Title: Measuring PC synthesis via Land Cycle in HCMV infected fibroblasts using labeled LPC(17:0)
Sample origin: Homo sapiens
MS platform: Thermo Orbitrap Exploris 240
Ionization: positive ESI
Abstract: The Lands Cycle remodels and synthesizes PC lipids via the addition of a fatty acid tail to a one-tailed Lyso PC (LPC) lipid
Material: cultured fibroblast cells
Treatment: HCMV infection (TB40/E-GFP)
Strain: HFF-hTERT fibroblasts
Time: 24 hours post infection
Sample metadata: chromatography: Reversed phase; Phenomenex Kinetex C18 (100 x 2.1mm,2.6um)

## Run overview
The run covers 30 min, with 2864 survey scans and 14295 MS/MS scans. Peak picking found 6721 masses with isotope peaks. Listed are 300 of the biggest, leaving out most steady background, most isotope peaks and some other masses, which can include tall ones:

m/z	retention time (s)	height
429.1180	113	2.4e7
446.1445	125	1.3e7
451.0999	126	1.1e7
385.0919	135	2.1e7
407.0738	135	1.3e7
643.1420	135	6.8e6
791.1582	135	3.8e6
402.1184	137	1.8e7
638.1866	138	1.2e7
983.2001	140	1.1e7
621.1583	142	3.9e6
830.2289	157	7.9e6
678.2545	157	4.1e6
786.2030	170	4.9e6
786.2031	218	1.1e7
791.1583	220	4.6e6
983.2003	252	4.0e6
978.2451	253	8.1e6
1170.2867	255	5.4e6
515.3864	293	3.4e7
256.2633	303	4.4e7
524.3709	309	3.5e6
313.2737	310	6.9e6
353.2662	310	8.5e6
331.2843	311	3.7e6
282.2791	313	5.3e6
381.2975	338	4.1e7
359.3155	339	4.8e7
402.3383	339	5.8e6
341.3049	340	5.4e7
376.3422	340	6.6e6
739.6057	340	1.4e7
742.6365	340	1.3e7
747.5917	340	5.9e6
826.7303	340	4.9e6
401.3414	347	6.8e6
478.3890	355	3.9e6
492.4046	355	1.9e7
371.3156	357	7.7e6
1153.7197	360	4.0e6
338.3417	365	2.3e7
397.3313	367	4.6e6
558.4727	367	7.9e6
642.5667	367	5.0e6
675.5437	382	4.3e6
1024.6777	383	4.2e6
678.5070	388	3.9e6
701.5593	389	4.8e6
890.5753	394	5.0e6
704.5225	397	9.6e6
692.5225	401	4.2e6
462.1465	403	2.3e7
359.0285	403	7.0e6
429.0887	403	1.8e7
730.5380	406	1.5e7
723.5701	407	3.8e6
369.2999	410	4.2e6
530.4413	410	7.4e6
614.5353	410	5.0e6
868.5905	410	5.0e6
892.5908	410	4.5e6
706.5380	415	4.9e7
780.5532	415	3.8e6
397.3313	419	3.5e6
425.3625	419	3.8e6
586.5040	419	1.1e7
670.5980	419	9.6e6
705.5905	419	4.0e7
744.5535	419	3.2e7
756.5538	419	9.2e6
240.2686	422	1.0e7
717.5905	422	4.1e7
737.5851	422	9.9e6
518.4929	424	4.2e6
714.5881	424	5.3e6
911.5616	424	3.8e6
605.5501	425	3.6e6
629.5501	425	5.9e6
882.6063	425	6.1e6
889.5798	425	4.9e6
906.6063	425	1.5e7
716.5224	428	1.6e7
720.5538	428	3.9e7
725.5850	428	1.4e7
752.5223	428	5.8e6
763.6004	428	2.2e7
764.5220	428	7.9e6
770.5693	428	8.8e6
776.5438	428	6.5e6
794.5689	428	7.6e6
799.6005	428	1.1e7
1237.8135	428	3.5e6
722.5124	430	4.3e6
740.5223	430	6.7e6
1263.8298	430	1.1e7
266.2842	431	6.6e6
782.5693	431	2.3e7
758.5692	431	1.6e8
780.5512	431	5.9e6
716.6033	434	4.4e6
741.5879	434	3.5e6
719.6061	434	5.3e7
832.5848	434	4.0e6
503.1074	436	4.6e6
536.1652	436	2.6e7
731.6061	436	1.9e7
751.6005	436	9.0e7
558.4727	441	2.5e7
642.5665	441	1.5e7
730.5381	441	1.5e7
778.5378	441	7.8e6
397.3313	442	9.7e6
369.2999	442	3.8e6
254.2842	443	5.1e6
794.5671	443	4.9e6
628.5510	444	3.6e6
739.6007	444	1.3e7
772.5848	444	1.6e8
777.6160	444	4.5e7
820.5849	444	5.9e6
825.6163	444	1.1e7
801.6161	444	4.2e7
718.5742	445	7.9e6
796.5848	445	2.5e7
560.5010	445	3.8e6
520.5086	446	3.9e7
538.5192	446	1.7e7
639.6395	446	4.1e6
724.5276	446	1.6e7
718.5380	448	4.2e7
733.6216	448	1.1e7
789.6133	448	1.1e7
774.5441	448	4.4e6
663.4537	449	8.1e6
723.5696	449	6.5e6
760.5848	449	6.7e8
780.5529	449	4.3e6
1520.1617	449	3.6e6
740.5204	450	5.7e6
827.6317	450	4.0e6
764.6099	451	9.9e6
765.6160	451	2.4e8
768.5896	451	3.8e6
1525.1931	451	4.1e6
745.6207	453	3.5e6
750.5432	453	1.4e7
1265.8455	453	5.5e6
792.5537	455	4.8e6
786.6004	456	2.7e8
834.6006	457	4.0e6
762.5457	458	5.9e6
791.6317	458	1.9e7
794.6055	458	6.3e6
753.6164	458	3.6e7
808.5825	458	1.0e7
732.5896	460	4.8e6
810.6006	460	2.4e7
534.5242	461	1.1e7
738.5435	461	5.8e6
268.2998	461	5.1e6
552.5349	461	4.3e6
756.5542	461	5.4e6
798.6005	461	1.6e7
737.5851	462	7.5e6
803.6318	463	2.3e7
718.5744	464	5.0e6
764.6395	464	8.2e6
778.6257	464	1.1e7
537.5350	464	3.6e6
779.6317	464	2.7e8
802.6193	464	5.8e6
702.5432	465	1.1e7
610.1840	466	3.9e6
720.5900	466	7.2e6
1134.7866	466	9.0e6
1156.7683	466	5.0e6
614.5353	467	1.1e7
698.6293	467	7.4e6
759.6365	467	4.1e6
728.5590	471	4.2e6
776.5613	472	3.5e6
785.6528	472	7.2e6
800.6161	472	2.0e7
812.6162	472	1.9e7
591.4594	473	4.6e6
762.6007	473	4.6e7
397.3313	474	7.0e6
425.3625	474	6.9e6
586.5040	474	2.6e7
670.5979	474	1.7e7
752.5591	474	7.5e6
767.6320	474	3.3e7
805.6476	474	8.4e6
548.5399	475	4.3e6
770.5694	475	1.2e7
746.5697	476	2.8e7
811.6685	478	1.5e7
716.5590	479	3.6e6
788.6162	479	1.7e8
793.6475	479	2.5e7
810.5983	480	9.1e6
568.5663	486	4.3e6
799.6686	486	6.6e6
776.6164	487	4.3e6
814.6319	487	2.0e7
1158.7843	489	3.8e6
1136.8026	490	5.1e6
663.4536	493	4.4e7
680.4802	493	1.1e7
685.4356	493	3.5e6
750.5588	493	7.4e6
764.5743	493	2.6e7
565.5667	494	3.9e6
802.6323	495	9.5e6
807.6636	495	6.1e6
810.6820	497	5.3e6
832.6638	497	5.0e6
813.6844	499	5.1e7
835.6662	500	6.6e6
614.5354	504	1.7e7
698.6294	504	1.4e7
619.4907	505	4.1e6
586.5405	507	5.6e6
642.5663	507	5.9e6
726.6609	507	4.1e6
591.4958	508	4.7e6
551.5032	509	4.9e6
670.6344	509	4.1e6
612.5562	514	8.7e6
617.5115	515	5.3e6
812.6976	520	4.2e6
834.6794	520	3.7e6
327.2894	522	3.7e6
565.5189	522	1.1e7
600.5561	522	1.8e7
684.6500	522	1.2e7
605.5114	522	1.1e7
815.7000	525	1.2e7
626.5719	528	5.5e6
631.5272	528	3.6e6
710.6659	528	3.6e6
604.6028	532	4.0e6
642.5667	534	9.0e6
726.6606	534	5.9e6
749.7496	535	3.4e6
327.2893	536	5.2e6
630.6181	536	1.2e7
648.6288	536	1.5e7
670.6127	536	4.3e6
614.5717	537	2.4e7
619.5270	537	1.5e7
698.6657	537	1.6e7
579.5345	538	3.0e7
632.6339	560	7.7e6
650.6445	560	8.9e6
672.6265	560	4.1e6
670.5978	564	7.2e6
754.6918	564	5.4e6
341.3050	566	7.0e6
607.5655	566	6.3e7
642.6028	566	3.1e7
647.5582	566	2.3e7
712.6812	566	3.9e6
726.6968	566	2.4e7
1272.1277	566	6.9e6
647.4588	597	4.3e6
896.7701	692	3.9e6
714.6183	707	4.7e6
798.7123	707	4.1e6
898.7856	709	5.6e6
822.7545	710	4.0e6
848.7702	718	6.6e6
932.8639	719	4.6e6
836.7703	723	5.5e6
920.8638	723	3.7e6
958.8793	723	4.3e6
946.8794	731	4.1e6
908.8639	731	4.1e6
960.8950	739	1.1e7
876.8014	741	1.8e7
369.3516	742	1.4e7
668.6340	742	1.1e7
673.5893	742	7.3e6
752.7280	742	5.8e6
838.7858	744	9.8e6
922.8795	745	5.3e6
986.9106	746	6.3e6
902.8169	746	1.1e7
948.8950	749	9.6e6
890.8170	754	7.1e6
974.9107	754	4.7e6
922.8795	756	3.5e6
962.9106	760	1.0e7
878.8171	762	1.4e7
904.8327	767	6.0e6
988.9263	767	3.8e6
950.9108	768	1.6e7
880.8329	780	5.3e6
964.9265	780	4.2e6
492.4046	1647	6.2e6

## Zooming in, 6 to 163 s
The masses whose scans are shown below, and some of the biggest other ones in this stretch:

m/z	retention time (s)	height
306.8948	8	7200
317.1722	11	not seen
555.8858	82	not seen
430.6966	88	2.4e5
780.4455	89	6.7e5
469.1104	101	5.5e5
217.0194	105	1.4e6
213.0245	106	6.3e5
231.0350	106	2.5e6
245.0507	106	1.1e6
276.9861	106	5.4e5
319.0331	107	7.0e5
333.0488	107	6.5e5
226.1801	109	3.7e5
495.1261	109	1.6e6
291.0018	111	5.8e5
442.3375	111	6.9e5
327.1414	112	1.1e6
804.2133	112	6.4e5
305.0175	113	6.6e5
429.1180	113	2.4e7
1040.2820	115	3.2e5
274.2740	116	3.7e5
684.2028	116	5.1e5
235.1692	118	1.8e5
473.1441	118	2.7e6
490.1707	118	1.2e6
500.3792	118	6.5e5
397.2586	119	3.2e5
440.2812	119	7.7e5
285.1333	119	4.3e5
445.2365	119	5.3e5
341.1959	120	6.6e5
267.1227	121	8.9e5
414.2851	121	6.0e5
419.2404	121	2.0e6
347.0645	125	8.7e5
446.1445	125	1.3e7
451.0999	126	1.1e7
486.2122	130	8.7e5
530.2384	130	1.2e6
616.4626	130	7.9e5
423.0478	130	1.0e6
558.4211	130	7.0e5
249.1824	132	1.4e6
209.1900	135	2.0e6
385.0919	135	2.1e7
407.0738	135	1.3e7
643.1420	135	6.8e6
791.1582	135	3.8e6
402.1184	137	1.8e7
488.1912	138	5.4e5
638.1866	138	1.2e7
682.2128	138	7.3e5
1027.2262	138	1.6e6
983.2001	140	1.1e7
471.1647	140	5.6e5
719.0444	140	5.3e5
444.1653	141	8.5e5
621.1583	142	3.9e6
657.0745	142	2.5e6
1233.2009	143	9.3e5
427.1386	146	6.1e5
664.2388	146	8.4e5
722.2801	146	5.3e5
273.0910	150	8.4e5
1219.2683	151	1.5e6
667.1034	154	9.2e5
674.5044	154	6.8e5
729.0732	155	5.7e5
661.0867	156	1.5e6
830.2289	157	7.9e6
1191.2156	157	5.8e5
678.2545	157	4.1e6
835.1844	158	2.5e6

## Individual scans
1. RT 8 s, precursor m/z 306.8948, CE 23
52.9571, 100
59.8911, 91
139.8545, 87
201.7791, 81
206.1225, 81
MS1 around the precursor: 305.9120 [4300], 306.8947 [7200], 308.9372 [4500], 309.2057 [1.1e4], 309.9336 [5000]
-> Likely inorganic or metal-containing ion. Estimated probability 0.65.

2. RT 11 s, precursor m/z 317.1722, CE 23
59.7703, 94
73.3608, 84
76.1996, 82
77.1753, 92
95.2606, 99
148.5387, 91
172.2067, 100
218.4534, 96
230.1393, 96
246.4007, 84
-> Best ion formula, uncertain: C17H26NaO4+. This ion alone may not settle the call. Much of the strong signal is not assigned to this ion.

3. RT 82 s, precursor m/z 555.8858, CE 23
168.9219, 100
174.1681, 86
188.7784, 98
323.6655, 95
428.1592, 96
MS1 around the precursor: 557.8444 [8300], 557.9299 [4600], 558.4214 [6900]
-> Likely inorganic or metal-containing ion. Estimated probability 0.65.

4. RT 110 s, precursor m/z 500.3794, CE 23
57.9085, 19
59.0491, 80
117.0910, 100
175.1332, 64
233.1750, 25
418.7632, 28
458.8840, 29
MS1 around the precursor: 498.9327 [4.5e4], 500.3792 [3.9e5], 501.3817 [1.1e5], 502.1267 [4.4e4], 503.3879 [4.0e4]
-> PPG (8), CC(O)COC(C)COC(C)COC(C)COC(C)COC(C)COC(C)COC(C)CO; C24H50O9, [M+NH4]+. No standard was run. Estimated probability 0.90. Likely class: Organooxygen compounds.
Assigned peaks: 59.0491 C3H7O+; 117.0910 C6H13O2+; 175.1332 C9H19O3+; 233.1750 C12H25O4+
Chance of each structure for C24H50O9 [M+NH4]+: PPG (8), CC(O)COC(C)COC(C)COC(C)COC(C)COC(C)COC(C)COC(C)CO (0.90); other (0.10)

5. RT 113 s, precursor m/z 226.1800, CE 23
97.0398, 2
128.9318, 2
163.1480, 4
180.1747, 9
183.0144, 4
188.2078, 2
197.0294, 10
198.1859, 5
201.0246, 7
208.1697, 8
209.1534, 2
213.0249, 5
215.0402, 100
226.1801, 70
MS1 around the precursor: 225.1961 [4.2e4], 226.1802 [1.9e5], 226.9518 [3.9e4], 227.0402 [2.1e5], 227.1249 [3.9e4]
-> Best ion formula, uncertain: C13H24NO2+. A better scan would help confirm this. Much of the strong signal is not assigned to this ion.

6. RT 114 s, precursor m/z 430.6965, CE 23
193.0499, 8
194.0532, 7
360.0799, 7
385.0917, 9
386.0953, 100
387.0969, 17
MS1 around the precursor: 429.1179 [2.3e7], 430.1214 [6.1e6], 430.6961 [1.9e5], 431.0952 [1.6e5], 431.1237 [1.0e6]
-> Likely inorganic or metal-containing ion. A better scan would help confirm this. Estimated probability 0.78. The spectrum may be mixed.

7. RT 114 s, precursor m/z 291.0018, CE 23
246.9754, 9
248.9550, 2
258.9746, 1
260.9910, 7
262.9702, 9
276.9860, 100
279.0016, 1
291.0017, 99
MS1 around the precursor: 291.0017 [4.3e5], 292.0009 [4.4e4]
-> Likely inorganic or metal-containing ion. Estimated probability 0.80.

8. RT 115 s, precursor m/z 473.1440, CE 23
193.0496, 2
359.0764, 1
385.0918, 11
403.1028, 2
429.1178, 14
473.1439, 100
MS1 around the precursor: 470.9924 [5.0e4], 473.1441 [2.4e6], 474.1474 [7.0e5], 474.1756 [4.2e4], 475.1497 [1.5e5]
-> Tentatively O=C1OCCOCCOC(=O)c2cccc(c2)C(=O)OCCOCCOC(=O)c2cccc1c2 or a related isomer (C24H24O10, [M+H]+). Estimated probability 0.52.
Assigned peaks: 193.0496 C10H9O4+; 359.0764 C18H15O8+; 385.0918 C20H17O8+ loss of C4H8O2; 403.1028 C20H19O9+ loss of C4H6O; 429.1178 C22H21O9+ loss of C2H4O; 473.1439 precursor

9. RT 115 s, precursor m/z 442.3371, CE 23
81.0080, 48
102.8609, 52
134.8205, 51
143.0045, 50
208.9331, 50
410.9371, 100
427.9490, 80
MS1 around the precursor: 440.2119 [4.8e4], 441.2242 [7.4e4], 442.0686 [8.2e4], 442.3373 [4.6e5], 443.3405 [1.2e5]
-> Best ion formula, uncertain: C21H48NO8+. A better scan would help confirm this. Much of the strong signal is not assigned to this ion.

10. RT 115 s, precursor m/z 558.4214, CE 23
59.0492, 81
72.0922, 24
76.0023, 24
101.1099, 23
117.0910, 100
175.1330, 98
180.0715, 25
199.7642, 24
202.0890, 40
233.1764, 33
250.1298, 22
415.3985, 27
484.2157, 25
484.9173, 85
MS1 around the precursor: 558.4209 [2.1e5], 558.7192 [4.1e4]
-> Best ion formula, uncertain: C27H60NO10+. Estimated probability 0.82.
Assigned peaks: 59.0492 C3H7O+; 117.0910 C6H13O2+; 175.1330 C9H19O3+; 233.1764 C15H23NO+•

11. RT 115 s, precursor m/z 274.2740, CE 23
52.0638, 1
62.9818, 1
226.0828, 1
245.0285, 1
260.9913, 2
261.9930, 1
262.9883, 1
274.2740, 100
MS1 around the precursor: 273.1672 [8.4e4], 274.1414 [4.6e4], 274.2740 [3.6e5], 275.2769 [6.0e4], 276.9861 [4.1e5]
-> Best ion formula, uncertain: C16H36NO2+. A better scan would help confirm this.

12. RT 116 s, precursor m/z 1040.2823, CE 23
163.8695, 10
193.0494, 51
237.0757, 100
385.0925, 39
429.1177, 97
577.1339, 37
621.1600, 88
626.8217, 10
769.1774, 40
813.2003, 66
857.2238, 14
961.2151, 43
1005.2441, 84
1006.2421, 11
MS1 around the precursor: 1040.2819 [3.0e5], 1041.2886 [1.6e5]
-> Likely formula C52H46O22 ([M+NH4]+, ion C52H50NO22+). Estimated probability 0.74.
Assigned peaks: 193.0494 C10H9O4+; 237.0757 C12H13O5+; 385.0925 C20H17O8+; 429.1177 C22H21O9+; 577.1339 C30H25O12+; 621.1600 C32H29O13+; 769.1774 C40H33O16+; 813.2003 C42H37O17+; 857.2238 C51H37O13+; 1005.2441 C52H45O21+ loss of H2O + NH3; 1006.2421 C51H44NO21+

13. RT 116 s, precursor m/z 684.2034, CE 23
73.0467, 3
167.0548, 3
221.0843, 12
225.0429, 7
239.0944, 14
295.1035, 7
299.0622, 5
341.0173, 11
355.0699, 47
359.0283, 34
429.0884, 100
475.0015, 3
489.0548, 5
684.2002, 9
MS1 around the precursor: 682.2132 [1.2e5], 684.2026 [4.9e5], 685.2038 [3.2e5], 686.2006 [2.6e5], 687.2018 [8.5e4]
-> Likely siloxane background ion. Estimated probability 0.95.

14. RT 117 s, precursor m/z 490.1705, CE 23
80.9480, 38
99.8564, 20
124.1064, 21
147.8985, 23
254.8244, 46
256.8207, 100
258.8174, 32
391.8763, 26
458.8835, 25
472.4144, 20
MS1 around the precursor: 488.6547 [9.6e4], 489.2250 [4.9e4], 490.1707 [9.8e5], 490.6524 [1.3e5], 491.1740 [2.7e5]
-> Best ion formula, uncertain: C24H28NO10+. This ion alone may not settle the call. Much of the strong signal is not assigned to this ion.

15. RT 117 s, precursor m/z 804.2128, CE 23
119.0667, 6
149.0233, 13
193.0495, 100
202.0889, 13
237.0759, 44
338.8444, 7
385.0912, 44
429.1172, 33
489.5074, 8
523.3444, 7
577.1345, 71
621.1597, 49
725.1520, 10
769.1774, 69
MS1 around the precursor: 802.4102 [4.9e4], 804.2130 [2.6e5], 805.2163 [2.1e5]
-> Likely formula C40H34O17 ([M+NH4]+, ion C40H38NO17+). Estimated probability 0.83.
Assigned peaks: 149.0233 C8H5O3+; 193.0495 C10H9O4+; 237.0759 C12H13O5+; 385.0912 C20H17O8+; 429.1172 C22H21O9+; 577.1345 C30H25O12+; 621.1597 C32H29O13+; 769.1774 C40H33O16+ loss of H2O + NH3
Chance of each structure for C40H34O17 [M+NH4]+: O=C(O)c1ccc(C(=O)OCCOC(=O)c2ccc(C(=O)OCCOC(=O)c3ccc(C(=O)OCCOC(=O)c4ccc(C(=O)OCCO)cc4)cc3)cc2)cc1 (0.45); other (0.55)

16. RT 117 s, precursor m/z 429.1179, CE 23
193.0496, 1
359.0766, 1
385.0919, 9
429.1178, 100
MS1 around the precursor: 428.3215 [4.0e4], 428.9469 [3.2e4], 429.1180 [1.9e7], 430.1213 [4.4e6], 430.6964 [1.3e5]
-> Best ion formula, uncertain: C22H21O9+. Estimated probability 0.77.
Assigned peaks: 193.0496 C10H9O4+; 359.0766 C18H15O8+ loss of C4H6O; 385.0919 C20H17O8+ loss of C2H4O; 429.1178 precursor

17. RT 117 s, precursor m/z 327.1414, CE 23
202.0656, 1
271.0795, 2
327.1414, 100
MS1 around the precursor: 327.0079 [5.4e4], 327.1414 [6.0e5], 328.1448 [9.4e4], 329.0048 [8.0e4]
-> Likely formula C14H24O7 ([M+Na]+, ion C14H24NaO7+). A better scan would help confirm this. Estimated probability 0.89.
Assigned peaks: 271.0795 C10H16NaO7+ loss of C4H8; 327.1414 precursor
Chance of each structure for C14H24O7 [M+Na]+: 5-butoxy-3-butoxycarbonyl-3-hydroxy-5-oxopentanoic acid, CCCCOC(=O)CC(O)(CC(=O)O)C(=O)OCCCC (0.18); 1,3-Dibutyl citrate, CCCCOC(=O)CC(O)(CC(=O)OCCCC)C(=O)O (0.07); other (0.75)

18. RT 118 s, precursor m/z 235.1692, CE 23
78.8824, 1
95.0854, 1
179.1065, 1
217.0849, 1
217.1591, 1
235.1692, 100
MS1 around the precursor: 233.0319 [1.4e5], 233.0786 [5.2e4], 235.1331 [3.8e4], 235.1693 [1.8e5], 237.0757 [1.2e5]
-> Likely formula C15H22O2 ([M+H]+, ion C15H23O2+). Estimated probability 0.72.
Assigned peaks: 95.0854 C7H11+; 179.1065 C11H15O2+ loss of C4H8; 217.1591 C15H21O+ loss of H2O; 235.1692 precursor

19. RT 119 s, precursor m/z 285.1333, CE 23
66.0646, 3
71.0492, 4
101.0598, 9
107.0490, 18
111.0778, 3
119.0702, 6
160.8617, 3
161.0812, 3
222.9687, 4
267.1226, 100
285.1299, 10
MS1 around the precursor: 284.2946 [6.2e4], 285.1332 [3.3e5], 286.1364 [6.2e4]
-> Likely formula C14H20O6 ([M+H]+, ion C14H21O6+). Estimated probability 0.98. Likely class: Fatty Acyls.
Assigned peaks: 71.0492 C4H7O+; 101.0598 C5H9O2+; 107.0490 C7H7O+; 119.0702 C5H11O3+; 267.1226 C14H19O5+ loss of H2O; 285.1299 precursor
Chance of each structure for C14H20O6 [M+H]+: O=C(CCc1ccc(O)cc1)OCC(CO)(CO)CO (in silico) (0.21); other (0.79)

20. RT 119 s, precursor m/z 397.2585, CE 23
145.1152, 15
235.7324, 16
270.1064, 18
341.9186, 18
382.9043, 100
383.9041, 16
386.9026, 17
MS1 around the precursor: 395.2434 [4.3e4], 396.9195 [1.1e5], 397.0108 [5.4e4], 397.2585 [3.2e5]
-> Best ion formula, uncertain: C22H37O6+. A better scan would help confirm this.

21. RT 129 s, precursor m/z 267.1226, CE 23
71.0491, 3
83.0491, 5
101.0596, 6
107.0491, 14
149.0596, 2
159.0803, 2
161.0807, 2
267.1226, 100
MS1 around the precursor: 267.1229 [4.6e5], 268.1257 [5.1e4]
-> Appears at about the same time as scan 19, and the two masses fit one molecule, C14H20O6, as [M+H]+ there and [M+H-H2O]+ here. That would make the ion C14H19O5+.
Assigned peaks: 71.0491 C4H7O+; 83.0491 C5H7O+; 101.0596 C5H9O2+; 107.0491 C7H7O+; 149.0596 C9H9O2+; 159.0803 C11H11O+; 161.0807 C7H13O4+; 267.1226 precursor

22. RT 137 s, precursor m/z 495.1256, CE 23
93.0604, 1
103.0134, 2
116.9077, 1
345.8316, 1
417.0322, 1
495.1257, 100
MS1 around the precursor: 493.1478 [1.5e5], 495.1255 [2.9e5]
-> Best ion formula, uncertain: C24H24NaO10+. This ion alone may not settle the call.

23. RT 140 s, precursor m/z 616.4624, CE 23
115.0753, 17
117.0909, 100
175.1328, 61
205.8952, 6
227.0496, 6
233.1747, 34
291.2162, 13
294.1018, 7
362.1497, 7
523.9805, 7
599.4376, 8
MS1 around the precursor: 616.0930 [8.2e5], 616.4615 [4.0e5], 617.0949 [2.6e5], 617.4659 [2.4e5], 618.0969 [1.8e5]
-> [M+NH4]+ of C30H62O11: PPG (10), CC(O)COC(C)COC(C)COC(C)COC(C)COC(C)COC(C)COC(C)COC(C)COC(C)CO, or an isomer much like it. Estimated probability 0.92. Likely class: Organooxygen compounds.
Assigned peaks: 115.0753 C6H11O2+; 117.0909 C6H13O2+; 175.1328 C9H19O3+; 233.1747 C12H25O4+; 291.2162 C15H31O5+; 599.4376 C30H63O11+ loss of NH3
Chance of each structure for C30H62O11 [M+NH4]+: PPG (10), CC(O)COC(C)COC(C)COC(C)COC(C)COC(C)COC(C)COC(C)COC(C)COC(C)CO (0.47); CC(O)COC(C)COC(C)COC(C)COC(C)COCC(C)OCC(C)OCC(C)OCC(C)OCC(C)O (0.10); other (0.43)

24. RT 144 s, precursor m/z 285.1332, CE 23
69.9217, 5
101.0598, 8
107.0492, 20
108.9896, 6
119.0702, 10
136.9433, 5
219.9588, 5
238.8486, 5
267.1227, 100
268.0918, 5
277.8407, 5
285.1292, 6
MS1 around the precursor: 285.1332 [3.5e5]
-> Likely formula C14H20O6 ([M+H]+, ion C14H21O6+). Estimated probability 0.96. Likely class: Fatty Acyls.
Assigned peaks: 101.0598 C5H9O2+; 107.0492 C7H7O+; 119.0702 C5H11O3+; 267.1227 C14H19O5+ loss of H2O
Chance of each structure for C14H20O6 [M+H]+: O=C(CCc1ccc(O)cc1)OCC(CO)(CO)CO (in silico) (0.21); other (0.79)

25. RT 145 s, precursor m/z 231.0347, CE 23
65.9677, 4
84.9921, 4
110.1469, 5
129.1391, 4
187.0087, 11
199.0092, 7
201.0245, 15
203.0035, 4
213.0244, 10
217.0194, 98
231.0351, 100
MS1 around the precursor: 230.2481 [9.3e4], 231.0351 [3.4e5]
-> Likely metal adduct ion. Estimated probability 0.51.

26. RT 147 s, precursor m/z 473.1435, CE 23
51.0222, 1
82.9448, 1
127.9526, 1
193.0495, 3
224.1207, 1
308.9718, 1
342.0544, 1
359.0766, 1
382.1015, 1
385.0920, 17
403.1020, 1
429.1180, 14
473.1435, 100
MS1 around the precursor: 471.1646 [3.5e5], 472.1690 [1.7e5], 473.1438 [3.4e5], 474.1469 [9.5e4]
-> Tentatively O=C1OCCOCCOC(=O)c2cccc(c2)C(=O)OCCOCCOC(=O)c2cccc1c2 or a related isomer (C24H24O10, [M+H]+). Estimated probability 0.52.
Assigned peaks: 51.0222 C4H3+; 193.0495 C10H9O4+; 359.0766 C18H15O8+; 385.0920 C20H17O8+ loss of C4H8O2; 403.1020 C20H19O9+ loss of C4H6O; 429.1180 C22H21O9+ loss of C2H4O; 473.1435 precursor

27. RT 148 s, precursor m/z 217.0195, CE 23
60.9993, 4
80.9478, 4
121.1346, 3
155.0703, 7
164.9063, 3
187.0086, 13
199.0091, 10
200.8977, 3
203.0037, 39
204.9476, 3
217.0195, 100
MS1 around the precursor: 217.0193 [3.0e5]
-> Ranked ion formulas (unconfirmed): C8H10ClN2OS+ 0.82. The first would be C8H9ClN2OS as [M+H]+. If C8H10ClN2OS+: assigned ions: 203.0037 C7H8ClN2OS+, 199.0091 C8H8ClN2S+, 187.0086 C7H8ClN2S+. Neutral losses: H2O to 199.0091, CH2O to 187.0086.

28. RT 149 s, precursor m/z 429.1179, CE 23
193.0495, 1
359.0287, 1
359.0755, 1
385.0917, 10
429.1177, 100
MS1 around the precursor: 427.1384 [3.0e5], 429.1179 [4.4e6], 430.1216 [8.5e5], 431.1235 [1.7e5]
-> Likely siloxane background ion. A better scan would help confirm this. Estimated probability 0.93.

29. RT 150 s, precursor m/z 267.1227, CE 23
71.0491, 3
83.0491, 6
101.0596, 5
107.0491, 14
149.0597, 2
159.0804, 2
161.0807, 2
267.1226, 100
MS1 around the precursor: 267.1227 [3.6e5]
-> This mass peaks at the same time as that of scan 19, and together they fit one molecule, C14H20O6, as [M+H]+ there and [M+H-H2O]+ here. That would make the ion C14H19O5+.
Assigned peaks: 71.0491 C4H7O+; 83.0491 C5H7O+; 101.0596 C5H9O2+; 107.0491 C7H7O+; 149.0597 C9H9O2+; 159.0804 C11H11O+; 161.0807 C7H13O4+; 267.1226 precursor

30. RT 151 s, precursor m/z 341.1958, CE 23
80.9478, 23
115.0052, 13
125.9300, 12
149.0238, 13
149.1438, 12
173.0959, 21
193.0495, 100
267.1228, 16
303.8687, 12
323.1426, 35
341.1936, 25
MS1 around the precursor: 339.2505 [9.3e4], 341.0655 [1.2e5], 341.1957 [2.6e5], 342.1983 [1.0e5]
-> Best ion formula, uncertain: C18H29O6+. This ion alone may not settle the call.

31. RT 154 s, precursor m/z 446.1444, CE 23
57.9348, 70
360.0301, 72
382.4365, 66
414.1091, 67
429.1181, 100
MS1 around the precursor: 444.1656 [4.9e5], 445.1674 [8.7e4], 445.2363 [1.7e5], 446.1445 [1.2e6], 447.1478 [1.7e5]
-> Best ion formula, uncertain: C22H24NO9+. This ion alone may not settle the call.

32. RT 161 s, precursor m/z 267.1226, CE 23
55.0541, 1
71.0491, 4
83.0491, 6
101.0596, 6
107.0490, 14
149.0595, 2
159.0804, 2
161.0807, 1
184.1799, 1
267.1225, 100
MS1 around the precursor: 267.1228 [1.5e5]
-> This mass peaks at the same time as that of scan 19, and the two masses fit one molecule, C14H20O6, as [M+H]+ there and [M+H-H2O]+ here. The ion is then C14H19O5+.
Assigned peaks: 55.0541 C4H7+; 71.0491 C4H7O+; 83.0491 C5H7O+; 101.0596 C5H9O2+; 107.0490 C7H7O+; 149.0595 C9H9O2+; 159.0804 C11H11O+; 161.0807 C7H13O4+; 267.1225 precursor

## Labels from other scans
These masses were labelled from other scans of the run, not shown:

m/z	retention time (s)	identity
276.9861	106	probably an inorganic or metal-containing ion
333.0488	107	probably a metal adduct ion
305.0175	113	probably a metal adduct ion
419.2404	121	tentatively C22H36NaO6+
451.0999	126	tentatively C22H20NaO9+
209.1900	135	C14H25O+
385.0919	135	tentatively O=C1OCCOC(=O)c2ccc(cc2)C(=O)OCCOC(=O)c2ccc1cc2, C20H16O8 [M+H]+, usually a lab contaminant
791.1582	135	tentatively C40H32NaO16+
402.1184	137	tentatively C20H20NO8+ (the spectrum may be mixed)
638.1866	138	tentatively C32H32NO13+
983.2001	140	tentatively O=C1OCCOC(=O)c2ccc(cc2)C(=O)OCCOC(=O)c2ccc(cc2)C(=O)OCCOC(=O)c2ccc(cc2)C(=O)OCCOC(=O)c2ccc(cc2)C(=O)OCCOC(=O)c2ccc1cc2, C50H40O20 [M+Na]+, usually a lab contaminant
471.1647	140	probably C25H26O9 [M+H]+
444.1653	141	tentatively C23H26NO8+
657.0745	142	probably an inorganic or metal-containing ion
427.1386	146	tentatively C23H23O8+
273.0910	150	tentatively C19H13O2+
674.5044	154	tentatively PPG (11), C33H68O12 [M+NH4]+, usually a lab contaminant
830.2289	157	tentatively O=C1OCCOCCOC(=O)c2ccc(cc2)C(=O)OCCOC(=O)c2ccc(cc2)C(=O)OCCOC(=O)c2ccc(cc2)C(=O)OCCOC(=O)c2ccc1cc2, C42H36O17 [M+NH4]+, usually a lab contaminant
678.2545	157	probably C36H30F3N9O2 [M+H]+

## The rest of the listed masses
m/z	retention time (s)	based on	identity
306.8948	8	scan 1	probably an inorganic or metal-containing ion
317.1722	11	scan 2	tentatively C17H26NaO4+ (the spectrum may be mixed) (not in the survey scan, so doubtful)
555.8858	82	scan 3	probably an inorganic or metal-containing ion (not in the survey scan, so doubtful)
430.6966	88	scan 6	probably an inorganic or metal-containing ion
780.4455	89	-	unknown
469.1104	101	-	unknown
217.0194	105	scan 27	unknown
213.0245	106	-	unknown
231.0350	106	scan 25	probably a metal adduct ion
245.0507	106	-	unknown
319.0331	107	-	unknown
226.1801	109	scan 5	tentatively C13H24NO2+ (the spectrum may be mixed)
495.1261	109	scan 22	tentatively C24H24NaO10+
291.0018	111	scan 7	probably an inorganic or metal-containing ion
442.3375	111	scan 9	tentatively C21H48NO8+ (the spectrum may be mixed)
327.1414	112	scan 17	probably C14H24O7 [M+Na]+
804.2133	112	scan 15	probably C40H34O17 [M+NH4]+
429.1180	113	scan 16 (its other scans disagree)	tentatively C22H21O9+
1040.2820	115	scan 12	probably C52H46O22 [M+NH4]+
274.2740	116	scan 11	tentatively C16H36NO2+
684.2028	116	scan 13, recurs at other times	probably a siloxane background ion (perhaps background, or a peak's tail)
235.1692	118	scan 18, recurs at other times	probably C15H22O2 [M+H]+ (perhaps background, or a peak's tail)
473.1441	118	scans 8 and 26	tentatively O=C1OCCOCCOC(=O)c2cccc(c2)C(=O)OCCOCCOC(=O)c2cccc1c2 or an isomer, C24H24O10 [M+H]+, usually a lab contaminant
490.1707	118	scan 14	tentatively C24H28NO10+ (the spectrum may be mixed)
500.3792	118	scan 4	PPG (8), C24H50O9 [M+NH4]+, usually a lab contaminant
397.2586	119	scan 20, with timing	probably [M+H]+ of the molecule that gives 419.2404 (tentatively C22H36O6)
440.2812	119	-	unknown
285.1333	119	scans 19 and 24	probably C14H20O6 [M+H]+
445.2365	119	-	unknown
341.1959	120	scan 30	tentatively C18H29O6+
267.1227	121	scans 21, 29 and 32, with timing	probably [M+H-H2O]+ of the molecule that gives 285.1333 (C14H20O6)
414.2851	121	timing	probably [M+NH4]+ of the molecule that gives 419.2404 (tentatively C22H36O6)
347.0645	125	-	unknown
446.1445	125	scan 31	tentatively C22H24NO9+
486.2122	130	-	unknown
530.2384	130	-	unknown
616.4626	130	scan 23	PPG (10) or an isomer, C30H62O11 [M+NH4]+, usually a lab contaminant
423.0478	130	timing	probably [M+K]+ of the molecule that gives 385.0919 (C20H16O8), usually a lab contaminant
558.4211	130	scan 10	tentatively C27H60NO10+
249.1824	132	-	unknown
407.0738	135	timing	probably [M+Na]+ of the molecule that gives 385.0919 (C20H16O8), usually a lab contaminant
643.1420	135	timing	probably [M+Na]+ of the molecule that gives 638.1866 (tentatively C32H28O13)
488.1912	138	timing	probably [M+NH4]+ of the molecule that gives 471.1647 (C25H26O9)
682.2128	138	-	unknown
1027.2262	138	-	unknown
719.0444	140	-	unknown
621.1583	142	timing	probably [M+H]+ of the molecule that gives 638.1866 (tentatively C32H28O13)
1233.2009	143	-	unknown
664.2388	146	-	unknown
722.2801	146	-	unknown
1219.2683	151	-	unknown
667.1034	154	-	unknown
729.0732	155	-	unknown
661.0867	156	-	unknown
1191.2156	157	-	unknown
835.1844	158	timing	probably [M+Na]+ of the molecule that gives 830.2289 (C42H36O17), usually a lab contaminant

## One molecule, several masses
- At 119 s, 2 masses probably come from one molecule, C14H20O6: 285.1333 [M+H]+ and 267.1227 [M+H-H2O]+.
- At 121 s, 3 masses probably come from one molecule, C22H36O6: 419.2404 [M+Na]+, 397.2586 [M+H]+ and 414.2851 [M+NH4]+.
- At 135 s, 3 masses probably come from one molecule, tentatively O=C1OCCOC(=O)c2ccc(cc2)C(=O)OCCOC(=O)c2ccc1cc2 (C20H16O8), usually a lab contaminant: 385.0919 [M+H]+, 407.0738 [M+Na]+ and 423.0478 [M+K]+.
- At 138 s, 3 masses probably come from one molecule, C32H28O13: 638.1866 [M+NH4]+, 621.1583 [M+H]+ and 643.1420 [M+Na]+.
- At 140 s, 2 masses probably come from one molecule, C25H26O9: 471.1647 [M+H]+ and 488.1912 [M+NH4]+.
- At 157 s, 2 masses probably come from one molecule, tentatively O=C1OCCOCCOC(=O)c2ccc(cc2)C(=O)OCCOC(=O)c2ccc(cc2)C(=O)OCCOC(=O)c2ccc(cc2)C(=O)OCCOC(=O)c2ccc1cc2 (C42H36O17), usually a lab contaminant: 830.2289 [M+NH4]+ and 835.1844 [M+Na]+.